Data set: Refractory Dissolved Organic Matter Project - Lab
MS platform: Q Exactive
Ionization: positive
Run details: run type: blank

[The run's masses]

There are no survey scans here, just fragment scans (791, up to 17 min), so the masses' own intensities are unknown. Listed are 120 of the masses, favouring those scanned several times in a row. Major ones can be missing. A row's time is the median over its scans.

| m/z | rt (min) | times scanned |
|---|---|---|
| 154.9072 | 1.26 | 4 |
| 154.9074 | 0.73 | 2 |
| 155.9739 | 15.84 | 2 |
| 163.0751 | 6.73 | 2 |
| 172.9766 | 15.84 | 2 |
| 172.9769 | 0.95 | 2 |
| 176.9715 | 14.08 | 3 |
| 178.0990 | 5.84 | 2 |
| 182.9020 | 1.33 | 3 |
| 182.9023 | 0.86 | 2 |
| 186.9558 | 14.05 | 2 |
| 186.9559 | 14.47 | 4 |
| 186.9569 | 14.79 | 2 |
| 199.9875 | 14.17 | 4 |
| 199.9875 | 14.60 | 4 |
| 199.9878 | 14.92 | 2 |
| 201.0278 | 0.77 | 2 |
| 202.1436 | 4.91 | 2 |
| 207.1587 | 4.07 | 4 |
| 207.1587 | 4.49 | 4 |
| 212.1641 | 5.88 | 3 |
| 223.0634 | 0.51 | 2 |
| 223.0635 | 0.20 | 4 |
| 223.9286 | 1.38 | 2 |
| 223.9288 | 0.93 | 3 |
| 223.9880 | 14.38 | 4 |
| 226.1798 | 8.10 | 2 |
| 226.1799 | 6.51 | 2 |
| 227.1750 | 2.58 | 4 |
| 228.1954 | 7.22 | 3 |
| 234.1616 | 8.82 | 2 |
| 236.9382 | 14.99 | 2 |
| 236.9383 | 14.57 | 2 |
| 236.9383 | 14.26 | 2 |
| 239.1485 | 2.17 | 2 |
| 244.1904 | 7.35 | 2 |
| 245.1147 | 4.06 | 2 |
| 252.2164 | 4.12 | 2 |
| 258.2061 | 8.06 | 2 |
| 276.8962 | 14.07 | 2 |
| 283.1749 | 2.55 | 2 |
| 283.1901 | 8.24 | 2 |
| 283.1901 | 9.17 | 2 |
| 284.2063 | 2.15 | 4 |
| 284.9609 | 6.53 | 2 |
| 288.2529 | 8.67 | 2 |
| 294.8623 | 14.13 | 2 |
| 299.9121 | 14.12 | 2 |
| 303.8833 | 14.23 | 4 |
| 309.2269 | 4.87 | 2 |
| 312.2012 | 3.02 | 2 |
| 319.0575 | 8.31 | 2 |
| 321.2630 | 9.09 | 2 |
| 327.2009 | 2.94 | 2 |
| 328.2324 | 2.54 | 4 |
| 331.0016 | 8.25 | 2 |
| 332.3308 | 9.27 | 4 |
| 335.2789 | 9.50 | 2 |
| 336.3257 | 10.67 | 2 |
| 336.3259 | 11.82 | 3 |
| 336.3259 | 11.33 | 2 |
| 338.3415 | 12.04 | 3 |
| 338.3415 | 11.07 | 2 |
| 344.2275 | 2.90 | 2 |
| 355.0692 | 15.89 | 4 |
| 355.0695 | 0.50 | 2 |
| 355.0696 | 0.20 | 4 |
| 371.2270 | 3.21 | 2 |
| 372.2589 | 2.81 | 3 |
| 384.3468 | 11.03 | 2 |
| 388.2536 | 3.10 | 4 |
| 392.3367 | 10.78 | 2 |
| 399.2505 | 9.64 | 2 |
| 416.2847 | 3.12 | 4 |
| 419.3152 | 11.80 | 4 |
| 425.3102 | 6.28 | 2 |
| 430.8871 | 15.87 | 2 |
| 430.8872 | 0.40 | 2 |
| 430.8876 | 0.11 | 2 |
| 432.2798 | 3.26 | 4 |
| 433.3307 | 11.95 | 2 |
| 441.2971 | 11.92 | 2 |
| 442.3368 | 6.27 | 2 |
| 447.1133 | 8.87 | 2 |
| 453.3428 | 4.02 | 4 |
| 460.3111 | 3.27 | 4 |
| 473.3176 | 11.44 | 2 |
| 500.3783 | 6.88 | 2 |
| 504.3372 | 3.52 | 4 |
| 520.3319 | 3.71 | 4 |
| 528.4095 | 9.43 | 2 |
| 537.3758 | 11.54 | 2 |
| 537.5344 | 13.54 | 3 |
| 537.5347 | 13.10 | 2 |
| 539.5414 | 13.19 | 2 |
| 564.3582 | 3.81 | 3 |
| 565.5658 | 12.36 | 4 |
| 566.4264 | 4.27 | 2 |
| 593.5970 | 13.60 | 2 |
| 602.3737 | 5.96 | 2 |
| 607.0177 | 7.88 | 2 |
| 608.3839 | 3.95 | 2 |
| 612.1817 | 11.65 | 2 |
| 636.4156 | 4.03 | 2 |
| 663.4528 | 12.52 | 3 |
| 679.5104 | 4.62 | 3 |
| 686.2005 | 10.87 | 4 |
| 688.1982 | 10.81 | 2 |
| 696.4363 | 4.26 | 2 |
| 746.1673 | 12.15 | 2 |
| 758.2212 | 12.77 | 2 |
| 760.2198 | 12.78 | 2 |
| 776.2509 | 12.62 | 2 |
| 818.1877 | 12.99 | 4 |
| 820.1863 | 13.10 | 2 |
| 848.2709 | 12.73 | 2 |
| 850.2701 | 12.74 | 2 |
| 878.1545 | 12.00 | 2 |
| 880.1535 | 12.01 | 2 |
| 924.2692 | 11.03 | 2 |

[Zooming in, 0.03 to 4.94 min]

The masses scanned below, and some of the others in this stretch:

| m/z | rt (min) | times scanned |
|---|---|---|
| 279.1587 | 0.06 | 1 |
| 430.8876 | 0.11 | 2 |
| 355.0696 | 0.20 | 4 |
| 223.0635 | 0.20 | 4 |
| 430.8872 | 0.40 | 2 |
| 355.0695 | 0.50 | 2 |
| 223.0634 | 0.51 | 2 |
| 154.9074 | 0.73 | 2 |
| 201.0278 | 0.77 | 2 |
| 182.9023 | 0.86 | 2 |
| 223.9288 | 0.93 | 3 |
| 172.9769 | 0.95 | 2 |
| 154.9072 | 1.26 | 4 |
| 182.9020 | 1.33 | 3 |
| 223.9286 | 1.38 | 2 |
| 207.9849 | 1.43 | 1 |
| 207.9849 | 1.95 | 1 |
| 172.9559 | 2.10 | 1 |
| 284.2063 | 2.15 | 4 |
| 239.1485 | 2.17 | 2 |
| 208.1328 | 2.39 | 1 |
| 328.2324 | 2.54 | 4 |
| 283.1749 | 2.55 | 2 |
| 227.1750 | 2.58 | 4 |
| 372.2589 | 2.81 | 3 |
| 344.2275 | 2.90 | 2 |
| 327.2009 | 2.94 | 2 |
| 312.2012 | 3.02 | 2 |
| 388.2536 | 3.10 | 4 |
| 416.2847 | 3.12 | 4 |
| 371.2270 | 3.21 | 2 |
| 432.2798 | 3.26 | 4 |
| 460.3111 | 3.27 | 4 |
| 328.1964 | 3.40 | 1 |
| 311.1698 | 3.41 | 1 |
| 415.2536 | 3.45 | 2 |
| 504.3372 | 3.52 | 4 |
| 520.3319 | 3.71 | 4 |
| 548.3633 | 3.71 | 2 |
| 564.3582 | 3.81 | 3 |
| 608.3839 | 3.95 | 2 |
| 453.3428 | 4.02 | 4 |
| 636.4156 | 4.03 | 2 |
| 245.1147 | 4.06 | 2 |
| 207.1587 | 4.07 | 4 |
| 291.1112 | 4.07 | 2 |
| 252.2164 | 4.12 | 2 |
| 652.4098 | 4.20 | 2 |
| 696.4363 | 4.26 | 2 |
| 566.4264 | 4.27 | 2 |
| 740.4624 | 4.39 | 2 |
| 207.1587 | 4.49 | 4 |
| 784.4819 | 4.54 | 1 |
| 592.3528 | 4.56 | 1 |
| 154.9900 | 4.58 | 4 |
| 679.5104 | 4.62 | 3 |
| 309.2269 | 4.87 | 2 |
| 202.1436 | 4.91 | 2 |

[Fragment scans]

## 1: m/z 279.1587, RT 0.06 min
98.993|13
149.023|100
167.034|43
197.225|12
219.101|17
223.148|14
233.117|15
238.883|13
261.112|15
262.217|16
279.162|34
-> Ion C16H23O4+, likely [M+H]+ of C16H22O4; structure open. (p = 0.96).
Candidates for C16H22O4 [M+H]+, with the chance of each: 0.22 Octyl hydrogen phthalate, CCCCCCCCOC(=O)c1ccccc1C(=O)O; 0.05 Diisobutyl phthalate, CC(C)COC(=O)c1ccccc1C(=O)OCC(C)C; 0.03 Dibutyl phthalate, CCCCOC(=O)c1ccccc1C(=O)OCCCC; 0.70 none of these

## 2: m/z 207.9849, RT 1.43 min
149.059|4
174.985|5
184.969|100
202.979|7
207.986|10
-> Reads as inorganic or metal-containing ion. (p = 0.80)

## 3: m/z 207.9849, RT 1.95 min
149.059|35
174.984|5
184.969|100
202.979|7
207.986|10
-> Reads as inorganic or metal-containing ion. (p = 0.80)

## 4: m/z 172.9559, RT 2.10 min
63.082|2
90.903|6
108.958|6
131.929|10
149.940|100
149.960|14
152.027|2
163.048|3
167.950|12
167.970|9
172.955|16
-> Reads as inorganic or metal-containing ion. (p = 0.80)

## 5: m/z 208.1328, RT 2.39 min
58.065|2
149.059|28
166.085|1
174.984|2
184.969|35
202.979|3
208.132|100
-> Losses from the precursor: C3H9N to 149.059. Tentative composition C12H18NO2+. This spectrum alone may not be enough to confirm it.

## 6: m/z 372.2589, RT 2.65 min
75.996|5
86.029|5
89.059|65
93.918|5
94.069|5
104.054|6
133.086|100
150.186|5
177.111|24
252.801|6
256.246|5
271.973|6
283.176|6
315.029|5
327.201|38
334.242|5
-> Fragments: 327.201 C14H31O8+, 177.111 C8H17O4+, 133.086 C6H13O3+, 89.059 C4H9O2+. Ion C16H38NO8+, likely [M+NH4]+ of C16H34O8; structure open. (p = 0.92).
Candidates for C16H34O8 [M+NH4]+, with the chance of each: 0.20 CCOCCOCCOCCOCCOCCOCCOCCO; 0.80 none of these

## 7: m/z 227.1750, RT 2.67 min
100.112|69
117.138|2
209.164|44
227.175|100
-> Fragments: 209.164 C12H21N2O+, 100.112 C6H14N+. Composition C12H23N2O2+; not identified further. (p = 1.00)

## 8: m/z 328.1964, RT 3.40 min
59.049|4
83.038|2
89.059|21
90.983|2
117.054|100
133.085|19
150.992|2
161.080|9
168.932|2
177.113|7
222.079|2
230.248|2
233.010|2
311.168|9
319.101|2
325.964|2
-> Assigned ions: 133.085 C6H13O3+, 117.054 C5H9O3+, 89.059 C4H9O2+. [M+NH4]+ of C13H26O8, probably COC(=O)COCCOCCOCCOCCOCCO. (p = 0.71).
Candidates for C13H26O8 [M+NH4]+, with the chance of each: 0.71 COC(=O)COCCOCCOCCOCCOCCO; 0.29 none of these

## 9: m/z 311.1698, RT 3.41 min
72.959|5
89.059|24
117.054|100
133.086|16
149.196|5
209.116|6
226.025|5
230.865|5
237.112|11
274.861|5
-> Elutes with scan 8, and together they fit one molecule, C13H26O8, as [M+NH4]+ there and [M+H]+ here. Peaks explained: 133.086 C6H13O3+, 117.054 C5H9O3+, 89.059 C4H9O2+. Tentatively COC(=O)COCCOCCOCCOCCOCCO (C13H26O8, [M+H]+). (p = 0.60).
Candidates for C13H26O8 [M+H]+, with the chance of each: 0.60 COC(=O)COCCOCCOCCOCCOCCO; 0.40 none of these

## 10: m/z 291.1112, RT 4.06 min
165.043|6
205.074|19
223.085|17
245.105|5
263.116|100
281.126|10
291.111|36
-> Likely calcium adduct ion: CaC11H23O6+. (p = 0.83)

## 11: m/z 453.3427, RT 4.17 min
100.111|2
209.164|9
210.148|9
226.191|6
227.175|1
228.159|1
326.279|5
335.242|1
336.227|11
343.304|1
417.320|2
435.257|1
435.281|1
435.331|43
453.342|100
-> Losses from the precursor: H2O to 435.331. Tentatively O=C1CCCCC(=O)NCCCCCCNC(=O)CCCCC(=O)NCCCCCCN1 (C24H44N4O4, [M+H]+). (p = 0.63).
Candidates for C24H44N4O4 [M+H]+, with the chance of each: 0.63 O=C1CCCCC(=O)NCCCCCCNC(=O)CCCCC(=O)NCCCCCCN1; 0.08 O=C1CCCCCNC(=O)CCCCCNC(=O)CCCCCNC(=O)CCCCCN1; 0.29 none of these

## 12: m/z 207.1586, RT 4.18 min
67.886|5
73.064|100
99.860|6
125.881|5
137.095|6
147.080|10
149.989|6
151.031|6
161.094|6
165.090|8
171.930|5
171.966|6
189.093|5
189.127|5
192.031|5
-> Ion C10H23O4+, likely [M+H]+ of C10H22O4; structure open. This scan alone may not settle the call. (p = 0.75).
Candidates for C10H22O4 [M+H]+, with the chance of each: 0.12 COCC(C)OCC(C)OCC(C)O; 0.03 2-[2-(2-methoxypropoxy)propoxy]propan-1-ol, COC(C)COC(C)COC(C)CO; 0.85 none of these

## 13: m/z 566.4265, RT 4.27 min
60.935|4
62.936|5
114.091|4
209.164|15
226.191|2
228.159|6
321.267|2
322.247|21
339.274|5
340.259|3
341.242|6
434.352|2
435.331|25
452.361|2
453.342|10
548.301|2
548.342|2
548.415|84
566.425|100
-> Losses from the precursor: H2O to 548.415. Ion C30H56N5O5+, likely [M+H]+ of C30H55N5O5; structure open. (p = 0.82).
Candidates for C30H55N5O5 [M+H]+, with the chance of each: 0.45 O=C1CCCCCNC(=O)CCCCCNC(=O)CCCCCNC(=O)CCCCCNC(=O)CCCCCN1; 0.55 none of these

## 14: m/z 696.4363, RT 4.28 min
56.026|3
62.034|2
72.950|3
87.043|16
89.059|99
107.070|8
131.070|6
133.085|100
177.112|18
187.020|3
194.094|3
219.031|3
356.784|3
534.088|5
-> [M+NH4]+ of C30H62O16, probably HO-PEG15-OH, OCCOCCOCCOCCOCCOCCOCCOCCOCCOCCOCCOCCOCCOCCOCCO. (p = 0.88).
Candidates for C30H62O16 [M+NH4]+, with the chance of each: 0.88 HO-PEG15-OH, OCCOCCOCCOCCOCCOCCOCCOCCOCCOCCOCCOCCOCCOCCOCCO; 0.12 none of these

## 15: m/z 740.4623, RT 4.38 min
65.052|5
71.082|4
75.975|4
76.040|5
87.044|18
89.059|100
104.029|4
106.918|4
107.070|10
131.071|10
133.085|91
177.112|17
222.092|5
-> Fragment formulas: 177.112 C8H17O4+, 133.085 C6H13O3+, 89.059 C4H9O2+, 87.044 C4H7O2+. [M+NH4]+ of C32H66O17, probably HO-PEG16-OH, OCCOCCOCCOCCOCCOCCOCCOCCOCCOCCOCCOCCOCCOCCOCCOCCO. (p = 0.83).
Candidates for C32H66O17 [M+NH4]+, with the chance of each: 0.83 HO-PEG16-OH, OCCOCCOCCOCCOCCOCCOCCOCCOCCOCCOCCOCCOCCOCCOCCOCCO; 0.17 none of these

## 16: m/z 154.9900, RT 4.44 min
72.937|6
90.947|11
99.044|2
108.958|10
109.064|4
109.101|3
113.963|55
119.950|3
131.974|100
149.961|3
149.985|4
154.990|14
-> Reads as inorganic or metal-containing ion. (p = 0.80)

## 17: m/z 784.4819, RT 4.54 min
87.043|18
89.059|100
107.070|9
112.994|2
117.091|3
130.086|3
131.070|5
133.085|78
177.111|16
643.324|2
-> By mass alone: 133.085 C6H13O3+, 107.070 C4H11O3+, 89.059 C4H9O2+, 87.043 C4H7O2+. Possible markers: 133.085 (polyethylene glycol unit), 89.059 (polyethylene glycol unit).

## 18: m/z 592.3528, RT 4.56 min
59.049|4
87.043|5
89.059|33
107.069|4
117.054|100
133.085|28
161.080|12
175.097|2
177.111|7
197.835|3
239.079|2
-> [M+NH4]+ of C25H50O14, probably COC(=O)COCCOCCOCCOCCOCCOCCOCCOCCOCCOCCOCCO. (p = 0.73).
Candidates for C25H50O14 [M+NH4]+, with the chance of each: 0.73 COC(=O)COCCOCCOCCOCCOCCOCCOCCOCCOCCOCCOCCO; 0.27 none of these

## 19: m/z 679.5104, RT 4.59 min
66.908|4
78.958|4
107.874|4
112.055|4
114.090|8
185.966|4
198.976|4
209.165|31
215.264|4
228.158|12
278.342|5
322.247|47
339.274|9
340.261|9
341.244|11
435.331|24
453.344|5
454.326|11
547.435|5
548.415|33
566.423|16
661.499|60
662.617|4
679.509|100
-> Losses from the precursor: H2O to 661.499. Tentative composition C36H67N6O6+. (p = 0.81)

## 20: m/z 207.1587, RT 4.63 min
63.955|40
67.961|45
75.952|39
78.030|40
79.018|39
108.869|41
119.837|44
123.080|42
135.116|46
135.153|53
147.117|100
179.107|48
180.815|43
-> Composition C10H23O4+; not identified further. This scan alone may not settle the call.

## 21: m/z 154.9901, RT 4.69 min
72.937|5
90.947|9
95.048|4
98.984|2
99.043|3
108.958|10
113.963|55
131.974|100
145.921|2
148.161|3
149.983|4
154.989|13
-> Reads as inorganic or metal-containing ion. (p = 0.80)

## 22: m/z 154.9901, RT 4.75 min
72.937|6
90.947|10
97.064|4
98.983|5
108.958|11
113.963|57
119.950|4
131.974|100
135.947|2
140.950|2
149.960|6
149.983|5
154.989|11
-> Reads as inorganic or metal-containing ion. (p = 0.80)

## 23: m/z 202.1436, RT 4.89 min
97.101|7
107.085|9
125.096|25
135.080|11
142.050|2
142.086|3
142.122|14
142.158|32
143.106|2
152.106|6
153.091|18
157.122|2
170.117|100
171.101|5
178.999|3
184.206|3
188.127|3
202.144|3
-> Ion C10H20NO3+, likely [M+H]+ of C10H19NO3; structure open. (p = 0.95). Likely class: Fatty Acyls.
Candidates for C10H19NO3 [M+H]+, with the chance of each: 0.42 methyl 9-amino-9-oxononanoate, COC(=O)CCCCCCCC(N)=O; 0.03 10-amino-10-oxodecanoic acid, NC(=O)CCCCCCCCC(=O)O; 0.03 8-amino-3,6-dimethyl-8-oxooctanoic acid, CC(CCC(C)CC(=O)O)CC(N)=O; 0.52 none of these

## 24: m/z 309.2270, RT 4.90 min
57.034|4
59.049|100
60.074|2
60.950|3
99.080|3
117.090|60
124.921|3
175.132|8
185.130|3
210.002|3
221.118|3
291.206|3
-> Ion C15H33O6+, likely [M+H]+ of C15H32O6; structure open. (p = 0.97). Likely class: Organooxygen compounds.
Candidates for C15H32O6 [M+H]+, with the chance of each: 0.28 PPG (5), CC(O)COC(C)COC(C)COC(C)COC(C)CO; 0.08 CC(O)COCC(C)OC(C)COCC(C)OC(C)CO; 0.04 CC(O)COC(C)COCC(C)OCC(C)OCC(C)O; 0.03 OCCCOCCCOCCCOCCCOCCCO; 0.57 none of these

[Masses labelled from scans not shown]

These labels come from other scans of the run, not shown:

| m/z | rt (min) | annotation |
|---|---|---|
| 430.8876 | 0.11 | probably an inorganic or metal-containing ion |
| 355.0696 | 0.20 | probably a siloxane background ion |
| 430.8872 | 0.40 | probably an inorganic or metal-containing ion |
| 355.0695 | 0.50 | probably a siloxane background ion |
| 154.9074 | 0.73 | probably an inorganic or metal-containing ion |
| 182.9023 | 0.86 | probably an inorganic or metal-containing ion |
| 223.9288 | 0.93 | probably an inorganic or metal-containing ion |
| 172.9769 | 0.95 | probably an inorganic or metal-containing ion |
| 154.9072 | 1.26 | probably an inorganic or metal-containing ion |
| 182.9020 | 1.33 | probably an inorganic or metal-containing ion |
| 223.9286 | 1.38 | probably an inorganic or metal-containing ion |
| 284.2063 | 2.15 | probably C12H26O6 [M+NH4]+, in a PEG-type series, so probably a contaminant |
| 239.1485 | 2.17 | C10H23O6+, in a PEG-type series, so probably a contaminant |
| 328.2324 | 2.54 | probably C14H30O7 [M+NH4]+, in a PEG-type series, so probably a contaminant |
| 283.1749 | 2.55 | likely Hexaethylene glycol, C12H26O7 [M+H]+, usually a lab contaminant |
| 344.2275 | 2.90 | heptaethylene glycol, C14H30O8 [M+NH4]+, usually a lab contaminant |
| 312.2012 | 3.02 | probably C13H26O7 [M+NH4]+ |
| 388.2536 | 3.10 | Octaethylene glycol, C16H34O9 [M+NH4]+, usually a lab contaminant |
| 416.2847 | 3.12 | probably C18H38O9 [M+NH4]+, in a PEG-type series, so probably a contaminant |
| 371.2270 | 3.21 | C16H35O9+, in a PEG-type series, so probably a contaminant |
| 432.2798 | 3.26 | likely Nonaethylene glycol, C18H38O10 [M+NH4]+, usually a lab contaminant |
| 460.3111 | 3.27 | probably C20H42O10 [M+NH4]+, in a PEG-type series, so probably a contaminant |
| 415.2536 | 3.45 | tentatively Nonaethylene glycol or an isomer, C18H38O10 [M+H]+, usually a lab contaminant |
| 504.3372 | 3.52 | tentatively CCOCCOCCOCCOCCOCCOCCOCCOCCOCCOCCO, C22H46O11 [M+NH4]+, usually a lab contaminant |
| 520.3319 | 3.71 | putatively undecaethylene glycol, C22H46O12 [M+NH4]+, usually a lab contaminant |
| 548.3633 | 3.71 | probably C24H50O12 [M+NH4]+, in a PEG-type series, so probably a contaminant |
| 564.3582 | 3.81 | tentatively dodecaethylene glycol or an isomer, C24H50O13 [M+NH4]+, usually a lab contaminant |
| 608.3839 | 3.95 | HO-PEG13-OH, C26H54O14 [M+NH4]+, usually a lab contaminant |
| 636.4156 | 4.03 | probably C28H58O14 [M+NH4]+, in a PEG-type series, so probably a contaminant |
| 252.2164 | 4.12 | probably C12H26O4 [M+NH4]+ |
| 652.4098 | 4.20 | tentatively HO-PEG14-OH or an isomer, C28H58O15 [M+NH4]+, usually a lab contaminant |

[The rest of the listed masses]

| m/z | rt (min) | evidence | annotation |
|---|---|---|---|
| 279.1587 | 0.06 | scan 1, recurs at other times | probably C16H22O4 [M+H]+ (perhaps background, or a peak's tail) |
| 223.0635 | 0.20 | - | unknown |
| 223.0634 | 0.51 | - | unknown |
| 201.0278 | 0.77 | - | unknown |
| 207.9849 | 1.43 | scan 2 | probably an inorganic or metal-containing ion |
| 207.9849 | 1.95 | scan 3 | probably an inorganic or metal-containing ion |
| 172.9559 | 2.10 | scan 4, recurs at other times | probably an inorganic or metal-containing ion (perhaps background, or a peak's tail) |
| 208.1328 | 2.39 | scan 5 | tentatively C12H18NO2+ |
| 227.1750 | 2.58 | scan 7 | C12H23N2O2+ |
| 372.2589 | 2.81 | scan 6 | probably C16H34O8 [M+NH4]+, in a PEG-type series, so probably a contaminant |
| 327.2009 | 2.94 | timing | probably [M+H]+ of the molecule that gives 344.2275 (heptaethylene glycol), usually a lab contaminant |
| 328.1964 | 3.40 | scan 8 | likely COC(=O)COCCOCCOCCOCCOCCO, C13H26O8 [M+NH4]+, usually a lab contaminant |
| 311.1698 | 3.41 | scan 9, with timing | probably [M+H]+ of the molecule that gives 328.1964 (likely COC(=O)COCCOCCOCCOCCOCCO), usually a lab contaminant |
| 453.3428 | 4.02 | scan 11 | tentatively O=C1CCCCC(=O)NCCCCCCNC(=O)CCCCC(=O)NCCCCCCN1, C24H44N4O4 [M+H]+, usually a lab contaminant |
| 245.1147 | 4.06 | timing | probably [M+K]+ of the molecule that gives 207.1587 (C10H22O4) |
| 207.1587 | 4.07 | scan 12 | probably C10H22O4 [M+H]+ |
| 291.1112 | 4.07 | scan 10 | probably a calcium adduct ion |
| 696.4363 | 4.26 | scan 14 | likely HO-PEG15-OH, C30H62O16 [M+NH4]+, usually a lab contaminant |
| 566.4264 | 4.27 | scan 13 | probably C30H55N5O5 [M+H]+ |
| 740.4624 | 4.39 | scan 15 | likely HO-PEG16-OH, C32H66O17 [M+NH4]+, usually a lab contaminant |
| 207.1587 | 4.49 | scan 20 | probably C10H23O4+ |
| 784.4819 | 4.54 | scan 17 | unknown |
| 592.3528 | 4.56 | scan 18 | likely COC(=O)COCCOCCOCCOCCOCCOCCOCCOCCOCCOCCOCCO, C25H50O14 [M+NH4]+, usually a lab contaminant |
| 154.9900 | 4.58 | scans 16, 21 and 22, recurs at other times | probably an inorganic or metal-containing ion (perhaps background, or a peak's tail) |
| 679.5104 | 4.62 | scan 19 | tentatively C36H67N6O6+ |
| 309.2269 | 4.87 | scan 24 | probably C15H32O6 [M+H]+ |
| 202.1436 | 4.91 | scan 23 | probably C10H19NO3 [M+H]+ |

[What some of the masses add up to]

- At 2.90 min, 2 masses probably come from one molecule, heptaethylene glycol (C14H30O8), usually a lab contaminant: 344.2275 [M+NH4]+ and 327.2009 [M+H]+.
- At 3.40 min, 2 masses probably come from one molecule, likely COC(=O)COCCOCCOCCOCCOCCO (C13H26O8), usually a lab contaminant: 328.1964 [M+NH4]+ and 311.1698 [M+H]+.
- At 4.07 min, 2 masses probably come from one molecule, C10H22O4: 207.1587 [M+H]+ and 245.1147 [M+K]+.